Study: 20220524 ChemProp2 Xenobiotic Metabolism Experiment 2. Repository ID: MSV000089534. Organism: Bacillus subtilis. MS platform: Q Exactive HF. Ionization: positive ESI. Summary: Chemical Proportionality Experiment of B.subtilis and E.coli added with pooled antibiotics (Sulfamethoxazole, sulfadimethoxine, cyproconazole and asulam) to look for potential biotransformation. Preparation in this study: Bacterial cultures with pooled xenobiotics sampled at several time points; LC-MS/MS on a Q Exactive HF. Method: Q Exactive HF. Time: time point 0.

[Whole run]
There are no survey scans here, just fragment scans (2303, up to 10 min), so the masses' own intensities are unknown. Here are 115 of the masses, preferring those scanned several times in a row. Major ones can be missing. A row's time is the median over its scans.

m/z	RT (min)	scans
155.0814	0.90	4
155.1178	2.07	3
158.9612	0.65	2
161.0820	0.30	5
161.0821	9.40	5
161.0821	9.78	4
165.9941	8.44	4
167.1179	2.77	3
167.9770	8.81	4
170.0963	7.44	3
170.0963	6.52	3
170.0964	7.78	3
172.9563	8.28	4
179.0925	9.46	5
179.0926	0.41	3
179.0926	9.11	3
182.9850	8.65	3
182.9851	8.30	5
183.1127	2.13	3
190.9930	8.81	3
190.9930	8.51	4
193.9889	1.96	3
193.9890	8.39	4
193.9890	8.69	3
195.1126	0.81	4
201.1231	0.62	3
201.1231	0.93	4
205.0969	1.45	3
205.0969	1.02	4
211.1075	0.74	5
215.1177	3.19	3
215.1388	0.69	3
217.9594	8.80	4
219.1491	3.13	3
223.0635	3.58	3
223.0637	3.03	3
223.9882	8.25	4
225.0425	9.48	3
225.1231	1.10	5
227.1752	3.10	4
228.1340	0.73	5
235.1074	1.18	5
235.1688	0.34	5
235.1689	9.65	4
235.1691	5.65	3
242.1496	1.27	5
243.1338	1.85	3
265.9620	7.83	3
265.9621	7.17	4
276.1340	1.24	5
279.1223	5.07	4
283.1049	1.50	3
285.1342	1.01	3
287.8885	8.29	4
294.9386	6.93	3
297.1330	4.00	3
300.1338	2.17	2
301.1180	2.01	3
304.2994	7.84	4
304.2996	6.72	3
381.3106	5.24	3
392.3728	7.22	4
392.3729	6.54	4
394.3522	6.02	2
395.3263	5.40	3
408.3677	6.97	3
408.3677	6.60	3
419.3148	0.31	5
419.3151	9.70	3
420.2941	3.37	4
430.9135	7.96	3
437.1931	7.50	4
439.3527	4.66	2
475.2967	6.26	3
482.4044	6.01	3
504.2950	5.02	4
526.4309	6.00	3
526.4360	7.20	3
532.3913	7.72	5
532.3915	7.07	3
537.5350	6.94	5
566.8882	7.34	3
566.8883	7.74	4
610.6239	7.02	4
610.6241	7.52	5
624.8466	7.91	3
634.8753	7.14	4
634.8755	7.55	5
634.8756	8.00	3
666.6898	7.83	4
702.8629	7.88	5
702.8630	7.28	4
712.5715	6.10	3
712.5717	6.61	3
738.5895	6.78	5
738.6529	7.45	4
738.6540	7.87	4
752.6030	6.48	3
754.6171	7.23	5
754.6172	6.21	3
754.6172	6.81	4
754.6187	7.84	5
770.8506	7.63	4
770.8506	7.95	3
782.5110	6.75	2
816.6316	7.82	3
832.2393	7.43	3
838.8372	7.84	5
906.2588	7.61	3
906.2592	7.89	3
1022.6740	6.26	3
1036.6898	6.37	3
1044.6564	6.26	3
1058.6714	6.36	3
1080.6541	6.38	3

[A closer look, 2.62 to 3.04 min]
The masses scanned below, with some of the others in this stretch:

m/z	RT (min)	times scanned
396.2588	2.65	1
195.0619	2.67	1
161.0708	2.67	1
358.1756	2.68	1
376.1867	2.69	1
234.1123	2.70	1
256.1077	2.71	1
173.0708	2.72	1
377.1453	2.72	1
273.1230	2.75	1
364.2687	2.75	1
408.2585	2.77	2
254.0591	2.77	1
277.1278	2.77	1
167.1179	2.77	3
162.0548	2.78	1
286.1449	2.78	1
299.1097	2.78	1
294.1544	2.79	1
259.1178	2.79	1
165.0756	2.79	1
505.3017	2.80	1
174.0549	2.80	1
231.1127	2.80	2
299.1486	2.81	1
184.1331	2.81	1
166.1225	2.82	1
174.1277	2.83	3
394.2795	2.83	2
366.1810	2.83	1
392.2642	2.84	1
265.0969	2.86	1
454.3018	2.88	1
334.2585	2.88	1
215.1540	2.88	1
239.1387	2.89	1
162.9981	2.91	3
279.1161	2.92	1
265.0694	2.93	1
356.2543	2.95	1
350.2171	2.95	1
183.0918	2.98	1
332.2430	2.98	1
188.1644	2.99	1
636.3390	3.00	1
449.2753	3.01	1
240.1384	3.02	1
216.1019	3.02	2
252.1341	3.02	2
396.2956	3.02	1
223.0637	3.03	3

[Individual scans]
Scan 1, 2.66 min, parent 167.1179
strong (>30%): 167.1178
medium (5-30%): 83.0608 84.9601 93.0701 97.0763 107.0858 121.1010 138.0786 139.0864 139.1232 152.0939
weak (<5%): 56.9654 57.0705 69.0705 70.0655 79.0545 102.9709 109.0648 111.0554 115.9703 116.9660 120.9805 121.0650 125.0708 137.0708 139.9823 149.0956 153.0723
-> Ion C9H15N2O+, likely [M+H]+ of C9H14N2O; structure open. Estimated probability 0.86.
Chance of each structure for C9H14N2O [M+H]+:
  CCC(C)c1nccnc1OC (23%)
  CCC(C)c1cnc(C)c(O)n1 (in silico) (3%)
  CCC(C)c1ncc(C)[nH]c1=O (in silico) (3%)
  other (71%)
Assigned peaks:
  57.0705 = C4H9+ (loss of C5H6N2O)
  69.0705 = C5H9+ (loss of C4H6N2O)
  70.0655 = C4H8N+ (loss of C5H7NO)
  79.0545 = C6H7+ (loss of C3H8N2O)
  83.0608 = C4H7N2+ (loss of C5H8O)
  93.0701 = C7H9+ (loss of C2H6N2O)
  97.0763 = C5H9N2+ (loss of C4H6O)
  107.0858 = C8H11+ (loss of CH4N2O)
  109.0648 = C7H9O+ (loss of C2H6N2)
  111.0554 = C5H7N2O+ (loss of C4H8)
  121.0650 = C8H9O+ (loss of CH6N2)
  125.0708 = C6H9N2O+ (loss of C3H6)
  137.0708 = C7H9N2O+ (loss of C2H6)
  138.0786 = C7H10N2O+•
  139.0864 = C7H11N2O+ (loss of C2H4)
  139.1232 = C8H15N2+ (loss of CO)
  152.0939 = C8H12N2O+•
  167.1178 = precursor

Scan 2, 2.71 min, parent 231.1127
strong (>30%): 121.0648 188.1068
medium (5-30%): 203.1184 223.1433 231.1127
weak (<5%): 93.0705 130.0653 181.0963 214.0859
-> Tentatively N-[2-(4-hydroxyphenyl)ethyl]-1H-pyrrole-2-carboxamide, O=C(NCCc1ccc(O)cc1)c1ccc[nH]1 (C13H14N2O2, [M+H]+). Estimated probability 0.56.
Chance of each structure:
  N-[2-(4-hydroxyphenyl)ethyl]-1H-pyrrole-2-carboxamide, O=C(NCCc1ccc(O)cc1)c1ccc[nH]1 as [M+H]+ (56%)
  N-[2-(4-hydroxyphenyl)ethyl]-5-oxopyrrolidine-2-carboxamide, O=C1CCC(C(=O)NCCc2ccc(O)cc2)N1 as [M+H-H2O]+ (3%)
  other (41%)
Assigned peaks:
  121.0648 = C8H9O+ (loss of C5H6N2O)
  188.1068 = C12H14NO+ (loss of HNCO)
  203.1184 = C12H15N2O+ (loss of CO)
  231.1127 = precursor

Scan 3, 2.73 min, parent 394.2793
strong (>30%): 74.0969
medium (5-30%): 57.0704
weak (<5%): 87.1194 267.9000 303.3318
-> Fragments with one fitting formula: 74.0969 C4H12N+. Ranked ion formulas (unconfirmed): C19H40NO7+ 0.46.

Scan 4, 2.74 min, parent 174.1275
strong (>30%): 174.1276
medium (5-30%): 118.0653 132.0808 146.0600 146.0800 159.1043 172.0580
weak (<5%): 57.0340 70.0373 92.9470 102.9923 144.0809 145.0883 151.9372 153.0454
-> [M+H]+ of C12H15N, probably 2,2,4-Trimethyl-1,2-dihydroquinoline, CC1=CC(C)(C)Nc2ccccc21. Estimated probability 0.74.
Chance of each structure for C12H15N [M+H]+:
  2,2,4-Trimethyl-1,2-dihydroquinoline, CC1=CC(C)(C)Nc2ccccc21 (74%)
  other (26%)
Assigned peaks:
  118.0653 = C8H8N+ (loss of C4H8)
  132.0808 = C9H10N+ (loss of C3H6)
  144.0809 = C10H10N+ (loss of C2H6)
  145.0883 = C10H11N+•
  159.1043 = C11H13N+•
  174.1276 = precursor

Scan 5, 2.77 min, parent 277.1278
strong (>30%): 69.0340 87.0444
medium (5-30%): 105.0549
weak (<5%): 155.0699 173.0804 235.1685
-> Ion C12H21O7+, likely [M+H]+ of C12H20O7; structure open. Estimated probability 1.00. Likely class: Carboxylic acids and derivatives.
Chance of each structure for C12H20O7 [M+H]+:
  3R-[3R-(3R-Hydroxybutyryloxy)-butyryloxy)buteric acid, CC(O)CC(=O)OC(C)CC(=O)OC(C)CC(=O)O (61%)
  other (39%)
Assigned peaks:
  69.0340 = C4H5O+
  87.0444 = C4H7O2+ (loss of C8H14O5)
  105.0549 = C4H9O3+ (loss of C8H12O4)
  155.0699 = C8H11O3+ (loss of C4H10O4)

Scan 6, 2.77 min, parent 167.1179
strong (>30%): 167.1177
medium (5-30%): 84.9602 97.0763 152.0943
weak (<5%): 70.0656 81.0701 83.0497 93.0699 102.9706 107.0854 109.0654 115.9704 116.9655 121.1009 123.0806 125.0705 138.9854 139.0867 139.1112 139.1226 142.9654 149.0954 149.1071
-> Ion C9H15N2O+, likely [M+H]+ of C9H14N2O; structure open. Estimated probability 0.84.
Chance of each structure for C9H14N2O [M+H]+:
  6-ethyl-3-propan-2-yl-1H-pyrazin-2-one, CCc1cnc(C(C)C)c(=O)[nH]1 (31%)
  5,6-dimethyl-3-propan-2-yl-1H-pyrazin-2-one, Cc1nc(C(C)C)c(=O)[nH]c1C (7%)
  other (62%)
Assigned peaks:
  70.0656 = C4H8N+ (loss of C5H7NO)
  81.0701 = C6H9+ (loss of C3H6N2O)
  83.0497 = C5H7O+ (loss of C4H8N2)
  93.0699 = C7H9+ (loss of C2H6N2O)
  97.0763 = C5H9N2+ (loss of C4H6O)
  107.0854 = C8H11+ (loss of CH4N2O)
  109.0654 = C7H9O+ (loss of C2H6N2)
  123.0806 = C8H11O+ (loss of CH4N2)
  125.0705 = C6H9N2O+ (loss of C3H6)
  139.0867 = C7H11N2O+ (loss of C2H4)
  139.1226 = C8H15N2+ (loss of CO)
  149.1071 = C9H13N2+ (loss of H2O)
  152.0943 = C8H12N2O+•
  167.1177 = precursor

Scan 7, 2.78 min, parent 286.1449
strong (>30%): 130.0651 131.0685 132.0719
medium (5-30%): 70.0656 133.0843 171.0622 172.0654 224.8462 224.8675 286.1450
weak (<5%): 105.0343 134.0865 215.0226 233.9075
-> Tentative composition C17H20NO3+. Some main peaks are unassigned, so the spectrum may be mixed.

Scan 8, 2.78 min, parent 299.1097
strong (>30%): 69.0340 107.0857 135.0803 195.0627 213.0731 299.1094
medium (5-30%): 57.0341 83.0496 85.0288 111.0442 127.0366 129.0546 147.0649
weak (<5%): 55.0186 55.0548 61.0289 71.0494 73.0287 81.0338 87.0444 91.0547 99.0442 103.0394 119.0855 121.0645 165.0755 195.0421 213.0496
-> Comes out with scan 5, and together they fit one molecule, C12H20O7, as [M+H]+ there and [M+Na]+ here. Tentatively 3R-[3R-(3R-Hydroxybutyryloxy)-butyryloxy)buteric acid, CC(O)CC(=O)OC(C)CC(=O)OC(C)CC(=O)O (C12H20O7, [M+Na]+). Estimated probability 0.69.
Chance of each structure for C12H20O7 [M+Na]+:
  3R-[3R-(3R-Hydroxybutyryloxy)-butyryloxy)buteric acid, CC(O)CC(=O)OC(C)CC(=O)OC(C)CC(=O)O (69%)
  other (31%)
Assigned peaks:
  55.0548 = C4H7+
  57.0341 = C3H5O+
  61.0289 = C2H5O2+
  69.0340 = C4H5O+
  71.0494 = C4H7O+
  83.0496 = C5H7O+
  85.0288 = C4H5O2+
  87.0444 = C4H7O2+
  99.0442 = C5H7O2+
  103.0394 = C4H7O3+ (loss of C8H13NaO4)
  107.0857 = C8H11+ (loss of C4H9NaO7)
  111.0442 = C6H7O2+ (loss of C6H13NaO5)
  119.0855 = C9H11+
  127.0366 = C4H8NaO3+ (loss of C8H12O4)
  129.0546 = C6H9O3+ (loss of C6H11NaO4)
  135.0803 = C9H11O+
  147.0649 = C6H11O4+ (loss of C6H9NaO3)
  195.0627 = C8H12NaO4+ (loss of C4H8O3)
  213.0731 = C8H14NaO5+ (loss of C4H6O2)
  299.1094 = precursor

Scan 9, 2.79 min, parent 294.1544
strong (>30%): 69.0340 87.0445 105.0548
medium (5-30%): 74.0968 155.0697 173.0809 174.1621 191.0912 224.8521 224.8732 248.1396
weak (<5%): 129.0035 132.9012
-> Elutes with scan 8, and together they fit one molecule, C12H20O7, as [M+Na]+ there and [M+NH4]+ here. Tentatively 3R-[3R-(3R-Hydroxybutyryloxy)-butyryloxy)buteric acid, CC(O)CC(=O)OC(C)CC(=O)OC(C)CC(=O)O (C12H20O7, [M+NH4]+). Estimated probability 0.69.
Chance of each structure for C12H20O7 [M+NH4]+:
  3R-[3R-(3R-Hydroxybutyryloxy)-butyryloxy)buteric acid, CC(O)CC(=O)OC(C)CC(=O)OC(C)CC(=O)O (69%)
  2-[3-(4-hydroxybutanoyloxy)butanoyloxy]butanoic acid, CCC(OC(=O)CC(C)OC(=O)CCCO)C(=O)O (4%)
  other (27%)
Assigned peaks:
  69.0340 = C4H5O+
  87.0445 = C4H7O2+
  105.0548 = C4H9O3+ (loss of C8H15NO4)
  155.0697 = C8H11O3+
  173.0809 = C8H13O4+ (loss of C4H11NO3)
  191.0912 = C8H15O5+ (loss of C4H9NO2)

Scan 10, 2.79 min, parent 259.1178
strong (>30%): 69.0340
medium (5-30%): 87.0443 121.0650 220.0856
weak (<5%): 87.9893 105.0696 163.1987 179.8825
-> Tentative composition C12H19O6+. Another ion of the same compound would help confirm this. Estimated probability 0.59.
Assigned peaks:
  69.0340 = C4H5O+ (loss of C8H14O5)
  87.0443 = C4H7O2+ (loss of C8H12O4)
  121.0650 = C8H9O+ (loss of C4H10O5)

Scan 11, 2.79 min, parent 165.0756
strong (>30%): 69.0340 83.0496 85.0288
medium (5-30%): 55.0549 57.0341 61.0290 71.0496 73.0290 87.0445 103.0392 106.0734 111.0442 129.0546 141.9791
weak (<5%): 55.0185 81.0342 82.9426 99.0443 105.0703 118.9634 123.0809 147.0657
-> Ion formula C6H13O5+; adduct and structure open. Estimated probability 1.00. Likely class: Organooxygen compounds.
Assigned peaks:
  55.0185 = C3H3O+
  55.0549 = C4H7+ (loss of C2H6O5)
  57.0341 = C3H5O+ (loss of C3H8O4)
  61.0290 = C2H5O2+ (loss of C4H8O3)
  69.0340 = C4H5O+
  71.0496 = C4H7O+ (loss of C2H6O4)
  73.0290 = C3H5O2+ (loss of C3H8O3)
  83.0496 = C5H7O+
  85.0288 = C4H5O2+
  87.0445 = C4H7O2+ (loss of C2H6O3)
  99.0443 = C5H7O2+
  103.0392 = C4H7O3+ (loss of C2H6O2)
  111.0442 = C6H7O2+ (loss of 3 H2O)
  129.0546 = C6H9O3+ (loss of 2 H2O)
  147.0657 = C6H11O4+ (loss of H2O)

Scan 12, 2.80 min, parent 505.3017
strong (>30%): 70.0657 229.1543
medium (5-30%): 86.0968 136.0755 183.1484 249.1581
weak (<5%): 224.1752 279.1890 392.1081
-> Tentatively CCC(C)C(NC(=O)C1CCCN1C(=O)C(NC(=O)C(N)Cc1ccc(O)cc1)C(C)CC)C(=O)O or a related isomer (C26H40N4O6, [M+H]+). Estimated probability 0.53.
Assigned peaks:
  70.0657 = C4H8N+
  86.0968 = C5H12N+
  136.0755 = C8H10NO+
  183.1484 = C10H19N2O+
  224.1752 = C12H22N3O+
  229.1543 = C11H21N2O3+

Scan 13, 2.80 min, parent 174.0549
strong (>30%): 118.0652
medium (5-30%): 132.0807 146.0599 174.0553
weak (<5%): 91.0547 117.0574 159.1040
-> Ion formula C10H8NO2+; adduct and structure open. Estimated probability 1.00.
Assigned peaks:
  118.0652 = C8H8N+ (loss of C2O2)
  146.0599 = C9H8NO+ (loss of CO)
  174.0553 = precursor

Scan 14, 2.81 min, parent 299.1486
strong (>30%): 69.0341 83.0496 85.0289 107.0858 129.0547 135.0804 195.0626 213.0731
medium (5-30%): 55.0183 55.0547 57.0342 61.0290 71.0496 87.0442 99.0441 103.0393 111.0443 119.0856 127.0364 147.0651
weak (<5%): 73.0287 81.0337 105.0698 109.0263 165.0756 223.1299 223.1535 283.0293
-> Tentative composition C15H23O6+. Estimated probability 0.73.
Assigned peaks:
  55.0183 = C3H3O+
  55.0547 = C4H7+
  57.0342 = C3H5O+
  61.0290 = C2H5O2+
  69.0341 = C4H5O+
  71.0496 = C4H7O+
  83.0496 = C5H7O+
  85.0289 = C4H5O2+
  87.0442 = C4H7O2+
  99.0441 = C5H7O2+
  103.0393 = C4H7O3+ (loss of C11H16O3)
  107.0858 = C8H11+ (loss of C7H12O6)
  111.0443 = C6H7O2+ (loss of C9H16O4)
  119.0856 = C9H11+ (loss of C6H12O6)
  129.0547 = C6H9O3+ (loss of C9H14O3)
  135.0804 = C9H11O+ (loss of C6H12O5)
  147.0651 = C6H11O4+ (loss of C9H12O2)
  165.0756 = C6H13O5+ (loss of C9H10O)

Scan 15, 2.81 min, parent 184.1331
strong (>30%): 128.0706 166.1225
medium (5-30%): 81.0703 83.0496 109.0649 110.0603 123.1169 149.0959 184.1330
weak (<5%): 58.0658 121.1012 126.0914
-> Ion C10H18NO2+, likely [M+H]+ of C10H17NO2; structure open. Estimated probability 0.86.
Assigned peaks:
  81.0703 = C6H9+ (loss of C4H9NO2)
  83.0496 = C5H7O+ (loss of C5H11NO)
  109.0649 = C7H9O+ (loss of C3H9NO)
  110.0603 = C6H8NO+ (loss of C4H10O)
  121.1012 = C9H13+ (loss of CH5NO2)
  123.1169 = C9H15+ (loss of CH3NO2)
  126.0914 = C7H12NO+ (loss of C3H6O)
  128.0706 = C6H10NO2+ (loss of C4H8)
  149.0959 = C10H13O+ (loss of H2O + NH3)
  166.1225 = C10H16NO+ (loss of H2O)
  184.1330 = precursor

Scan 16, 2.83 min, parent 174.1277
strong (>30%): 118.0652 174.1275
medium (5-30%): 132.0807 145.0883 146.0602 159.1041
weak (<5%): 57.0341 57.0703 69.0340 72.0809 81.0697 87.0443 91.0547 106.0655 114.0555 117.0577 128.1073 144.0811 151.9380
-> [M+H]+ of C12H15N; probably 2,2,4-Trimethyl-1,2-dihydroquinoline, CC1=CC(C)(C)Nc2ccccc21 or a near isomer. Estimated probability 0.72.
Chance of each structure for C12H15N [M+H]+:
  2,2,4-Trimethyl-1,2-dihydroquinoline, CC1=CC(C)(C)Nc2ccccc21 (44%)
  other (56%)
Assigned peaks:
  118.0652 = C8H8N+ (loss of C4H8)
  132.0807 = C9H10N+ (loss of C3H6)
  174.1275 = precursor

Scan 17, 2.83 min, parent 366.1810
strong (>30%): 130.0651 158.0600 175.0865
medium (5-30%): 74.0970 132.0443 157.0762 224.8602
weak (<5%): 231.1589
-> Tentative composition C21H24N3O3+. Estimated probability 0.65.
Assigned peaks:
  74.0970 = C4H12N+
  130.0651 = C9H8N+
  132.0443 = C8H6NO+
  157.0762 = C10H9N2+
  158.0600 = C10H8NO+
  175.0865 = C10H11N2O+ (loss of C11H13NO2)

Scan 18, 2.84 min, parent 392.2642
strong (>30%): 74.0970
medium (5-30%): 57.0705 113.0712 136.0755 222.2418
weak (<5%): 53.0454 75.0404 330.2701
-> Fragments with one fitting formula: 136.0755 C8H10NO+, 113.0712 C5H9N2O+.

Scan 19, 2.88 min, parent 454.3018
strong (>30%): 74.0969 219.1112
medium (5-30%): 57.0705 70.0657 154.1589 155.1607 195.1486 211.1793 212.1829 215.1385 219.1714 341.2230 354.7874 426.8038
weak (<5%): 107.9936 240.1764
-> Fragments with one fitting formula: 154.1589 C10H20N+, 74.0969 C4H12N+.

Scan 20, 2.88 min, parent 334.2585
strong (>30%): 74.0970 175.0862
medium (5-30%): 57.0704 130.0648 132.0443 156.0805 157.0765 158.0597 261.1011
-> Tentative composition C17H36NO5+. Estimated probability 0.69.
Assigned peaks:
  57.0704 = C4H9+
  74.0970 = C4H12N+
  130.0648 = C9H8N+

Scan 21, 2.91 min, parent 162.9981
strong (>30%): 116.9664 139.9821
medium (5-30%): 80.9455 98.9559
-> Reads as inorganic or metal-containing ion. Estimated probability 0.80.

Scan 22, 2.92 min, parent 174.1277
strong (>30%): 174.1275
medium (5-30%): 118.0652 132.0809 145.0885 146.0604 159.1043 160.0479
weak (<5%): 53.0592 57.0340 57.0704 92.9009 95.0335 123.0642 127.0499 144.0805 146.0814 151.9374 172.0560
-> Ion formula C12H16N+; adduct and structure open. This scan alone may not settle the call. Estimated probability 0.97.
Chance of each structure:
  2-(2-methylprop-2-enylamino)-1-phenylethanol, C=C(C)CNCC(O)c1ccccc1 as [M+H-H2O]+ (23%)
  2,2,4-Trimethyl-1,2-dihydroquinoline, CC1=CC(C)(C)Nc2ccccc21 as [M+H]+ (4%)
  other (73%)
Assigned peaks:
  57.0704 = C4H9+ (loss of C8H7N)
  118.0652 = C8H8N+ (loss of C4H8)
  132.0809 = C9H10N+ (loss of C3H6)
  144.0805 = C10H10N+ (loss of C2H6)
  145.0885 = C10H11N+•
  159.1043 = C11H13N+•
  174.1275 = precursor

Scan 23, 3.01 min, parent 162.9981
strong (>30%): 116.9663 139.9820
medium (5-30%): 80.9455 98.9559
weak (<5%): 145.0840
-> Reads as inorganic or metal-containing ion. Estimated probability 0.80.

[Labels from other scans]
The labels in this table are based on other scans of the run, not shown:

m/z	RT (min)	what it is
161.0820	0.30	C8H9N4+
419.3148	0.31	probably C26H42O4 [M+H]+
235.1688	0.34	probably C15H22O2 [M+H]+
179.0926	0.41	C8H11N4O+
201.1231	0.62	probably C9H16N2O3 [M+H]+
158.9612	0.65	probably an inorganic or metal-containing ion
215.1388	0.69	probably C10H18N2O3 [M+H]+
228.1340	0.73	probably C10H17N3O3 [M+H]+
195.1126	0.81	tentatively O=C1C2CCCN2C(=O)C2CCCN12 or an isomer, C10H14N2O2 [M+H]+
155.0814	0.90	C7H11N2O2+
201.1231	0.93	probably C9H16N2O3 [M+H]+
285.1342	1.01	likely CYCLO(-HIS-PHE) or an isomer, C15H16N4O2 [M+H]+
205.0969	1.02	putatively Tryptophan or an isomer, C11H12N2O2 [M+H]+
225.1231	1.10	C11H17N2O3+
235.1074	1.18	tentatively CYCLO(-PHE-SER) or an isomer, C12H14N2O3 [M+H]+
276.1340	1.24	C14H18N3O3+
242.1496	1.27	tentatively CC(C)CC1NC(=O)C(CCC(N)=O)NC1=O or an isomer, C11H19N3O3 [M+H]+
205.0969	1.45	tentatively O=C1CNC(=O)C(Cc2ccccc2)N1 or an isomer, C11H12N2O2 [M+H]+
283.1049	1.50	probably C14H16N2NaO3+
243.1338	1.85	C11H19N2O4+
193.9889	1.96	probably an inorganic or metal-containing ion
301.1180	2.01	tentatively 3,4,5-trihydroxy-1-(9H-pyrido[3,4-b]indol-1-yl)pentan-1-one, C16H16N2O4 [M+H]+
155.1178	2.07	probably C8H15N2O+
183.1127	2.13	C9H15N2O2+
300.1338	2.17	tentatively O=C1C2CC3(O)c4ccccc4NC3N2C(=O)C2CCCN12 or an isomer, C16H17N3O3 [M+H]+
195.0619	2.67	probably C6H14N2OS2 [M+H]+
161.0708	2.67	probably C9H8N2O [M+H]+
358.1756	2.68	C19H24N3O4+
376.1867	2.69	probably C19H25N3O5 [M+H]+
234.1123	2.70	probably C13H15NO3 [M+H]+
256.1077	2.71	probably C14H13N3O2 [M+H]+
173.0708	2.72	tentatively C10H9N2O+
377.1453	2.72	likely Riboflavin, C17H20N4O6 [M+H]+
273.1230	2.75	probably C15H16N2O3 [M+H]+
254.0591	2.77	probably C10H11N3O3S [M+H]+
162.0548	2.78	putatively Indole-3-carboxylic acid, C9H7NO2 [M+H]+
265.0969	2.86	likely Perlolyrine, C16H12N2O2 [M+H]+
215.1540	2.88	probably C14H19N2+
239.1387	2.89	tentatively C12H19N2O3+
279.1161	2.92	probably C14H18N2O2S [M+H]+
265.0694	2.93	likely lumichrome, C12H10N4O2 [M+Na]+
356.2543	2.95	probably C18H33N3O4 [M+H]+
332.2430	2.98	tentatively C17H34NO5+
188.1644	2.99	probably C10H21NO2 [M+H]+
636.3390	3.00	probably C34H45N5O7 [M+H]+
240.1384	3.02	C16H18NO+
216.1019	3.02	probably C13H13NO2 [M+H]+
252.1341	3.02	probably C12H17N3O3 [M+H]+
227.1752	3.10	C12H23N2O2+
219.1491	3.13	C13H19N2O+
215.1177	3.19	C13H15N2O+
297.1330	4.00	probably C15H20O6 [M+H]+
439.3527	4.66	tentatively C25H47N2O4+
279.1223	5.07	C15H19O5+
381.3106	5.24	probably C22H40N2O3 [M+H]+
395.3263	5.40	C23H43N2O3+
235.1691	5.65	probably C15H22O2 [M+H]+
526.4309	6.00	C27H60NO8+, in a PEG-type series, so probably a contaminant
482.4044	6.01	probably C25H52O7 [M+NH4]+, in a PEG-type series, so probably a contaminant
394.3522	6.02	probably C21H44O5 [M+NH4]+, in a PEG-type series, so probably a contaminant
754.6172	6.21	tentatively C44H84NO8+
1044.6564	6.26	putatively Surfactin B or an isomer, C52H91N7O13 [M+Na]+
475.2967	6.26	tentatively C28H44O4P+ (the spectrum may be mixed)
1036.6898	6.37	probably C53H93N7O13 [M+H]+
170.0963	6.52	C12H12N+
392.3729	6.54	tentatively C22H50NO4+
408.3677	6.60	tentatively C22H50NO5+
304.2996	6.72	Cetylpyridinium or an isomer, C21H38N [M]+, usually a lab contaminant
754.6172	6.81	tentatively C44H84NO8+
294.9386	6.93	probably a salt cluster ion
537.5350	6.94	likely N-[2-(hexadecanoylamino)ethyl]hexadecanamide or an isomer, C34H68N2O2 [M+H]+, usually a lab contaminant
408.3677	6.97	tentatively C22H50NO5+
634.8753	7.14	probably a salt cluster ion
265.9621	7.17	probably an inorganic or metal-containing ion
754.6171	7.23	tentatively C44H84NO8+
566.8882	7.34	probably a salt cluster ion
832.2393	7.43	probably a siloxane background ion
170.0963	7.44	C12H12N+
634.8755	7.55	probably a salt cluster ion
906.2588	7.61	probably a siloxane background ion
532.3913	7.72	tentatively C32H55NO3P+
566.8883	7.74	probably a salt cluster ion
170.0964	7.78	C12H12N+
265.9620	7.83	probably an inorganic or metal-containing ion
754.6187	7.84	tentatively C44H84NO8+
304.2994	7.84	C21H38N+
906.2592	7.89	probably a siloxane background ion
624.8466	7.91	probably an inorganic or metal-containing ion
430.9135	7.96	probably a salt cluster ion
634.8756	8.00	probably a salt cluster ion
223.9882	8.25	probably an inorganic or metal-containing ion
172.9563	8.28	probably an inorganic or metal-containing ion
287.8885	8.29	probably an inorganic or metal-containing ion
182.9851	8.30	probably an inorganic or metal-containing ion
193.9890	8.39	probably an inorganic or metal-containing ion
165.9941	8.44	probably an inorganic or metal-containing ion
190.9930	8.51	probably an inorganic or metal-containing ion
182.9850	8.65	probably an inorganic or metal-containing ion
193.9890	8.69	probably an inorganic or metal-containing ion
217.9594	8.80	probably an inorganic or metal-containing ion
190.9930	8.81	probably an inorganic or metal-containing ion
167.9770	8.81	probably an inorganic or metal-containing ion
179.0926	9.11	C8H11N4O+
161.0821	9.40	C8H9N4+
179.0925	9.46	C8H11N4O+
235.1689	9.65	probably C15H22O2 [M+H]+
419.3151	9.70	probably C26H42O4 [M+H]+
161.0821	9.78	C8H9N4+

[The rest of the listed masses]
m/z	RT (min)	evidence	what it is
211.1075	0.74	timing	probably [M+H-NH3]+ of the molecule that gives 228.1340 (C10H17N3O3)
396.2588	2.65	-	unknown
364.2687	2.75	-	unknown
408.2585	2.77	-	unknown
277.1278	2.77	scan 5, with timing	probably [M+H]+ of the molecule that gives 294.1544 (C12H20O7)
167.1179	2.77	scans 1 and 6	probably C9H14N2O [M+H]+
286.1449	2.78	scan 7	tentatively C17H20NO3+ (the spectrum may be mixed)
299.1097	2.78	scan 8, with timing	probably [M+Na]+ of the molecule that gives 294.1544 (C12H20O7)
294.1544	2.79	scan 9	tentatively 3R-[3R-(3R-Hydroxybutyryloxy)-butyryloxy)buteric acid, C12H20O7 [M+NH4]+
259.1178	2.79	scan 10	tentatively C12H19O6+
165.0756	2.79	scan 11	C6H13O5+
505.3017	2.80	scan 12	tentatively CCC(C)C(NC(=O)C1CCCN1C(=O)C(NC(=O)C(N)Cc1ccc(O)cc1)C(C)CC)C(=O)O or an isomer, C26H40N4O6 [M+H]+
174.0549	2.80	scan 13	C10H8NO2+
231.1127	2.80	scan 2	tentatively N-[2-(4-hydroxyphenyl)ethyl]-1H-pyrrole-2-carboxamide, C13H14N2O2 [M+H]+
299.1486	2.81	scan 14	tentatively C15H23O6+
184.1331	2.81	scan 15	probably C10H17NO2 [M+H]+
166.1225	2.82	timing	probably [M+H-H2O]+ of the molecule that gives 184.1331 (C10H17NO2)
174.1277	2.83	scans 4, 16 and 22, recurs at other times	likely 2,2,4-Trimethyl-1,2-dihydroquinoline, C12H15N [M+H]+, usually a lab contaminant (perhaps background, or a peak's tail)
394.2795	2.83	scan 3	unknown
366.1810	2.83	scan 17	tentatively C21H24N3O3+
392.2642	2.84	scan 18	unknown
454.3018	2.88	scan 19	unknown
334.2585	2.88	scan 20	tentatively C17H36NO5+
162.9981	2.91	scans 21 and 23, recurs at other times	probably an inorganic or metal-containing ion (perhaps background, or a peak's tail)
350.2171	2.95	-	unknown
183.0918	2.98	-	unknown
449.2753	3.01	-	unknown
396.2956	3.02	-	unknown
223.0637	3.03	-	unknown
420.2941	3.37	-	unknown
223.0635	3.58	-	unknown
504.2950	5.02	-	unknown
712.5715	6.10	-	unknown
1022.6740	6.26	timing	probably [M+H]+ of the molecule that gives 1044.6564 (putatively Surfactin B or an isomer)
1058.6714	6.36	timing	probably [M+Na]+ of the molecule that gives 1036.6898 (C53H93N7O13)
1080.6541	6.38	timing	probably [M+2Na-H]+ of the molecule that gives 1036.6898 (C53H93N7O13)
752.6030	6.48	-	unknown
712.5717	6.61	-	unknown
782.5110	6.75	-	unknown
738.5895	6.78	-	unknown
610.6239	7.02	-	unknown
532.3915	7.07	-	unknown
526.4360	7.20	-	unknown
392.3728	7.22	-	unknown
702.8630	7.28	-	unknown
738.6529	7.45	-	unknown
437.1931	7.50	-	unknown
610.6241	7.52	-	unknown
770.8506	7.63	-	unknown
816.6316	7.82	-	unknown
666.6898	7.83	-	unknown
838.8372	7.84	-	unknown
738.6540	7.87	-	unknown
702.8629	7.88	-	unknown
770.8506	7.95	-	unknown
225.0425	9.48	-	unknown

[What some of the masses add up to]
- At 0.73 min, 2 masses probably come from one molecule, C10H17N3O3: 228.1340 [M+H]+ and 211.1075 [M+H-NH3]+.
- At 2.79 min, 3 masses probably come from one molecule, tentatively 3R-[3R-(3R-Hydroxybutyryloxy)-butyryloxy)buteric acid (C12H20O7): 294.1544 [M+NH4]+, 277.1278 [M+H]+ and 299.1097 [M+Na]+.
- At 2.81 min, 2 masses probably come from one molecule, C10H17NO2: 184.1331 [M+H]+ and 166.1225 [M+H-H2O]+.
- At 6.26 min, 2 masses probably come from one molecule, putatively Surfactin B or an isomer (C52H91N7O13): 1044.6564 [M+Na]+ and 1022.6740 [M+H]+.
- At 6.37 min, 3 masses probably come from one molecule, C53H93N7O13: 1036.6898 [M+H]+, 1058.6714 [M+Na]+ and 1080.6541 [M+2Na-H]+.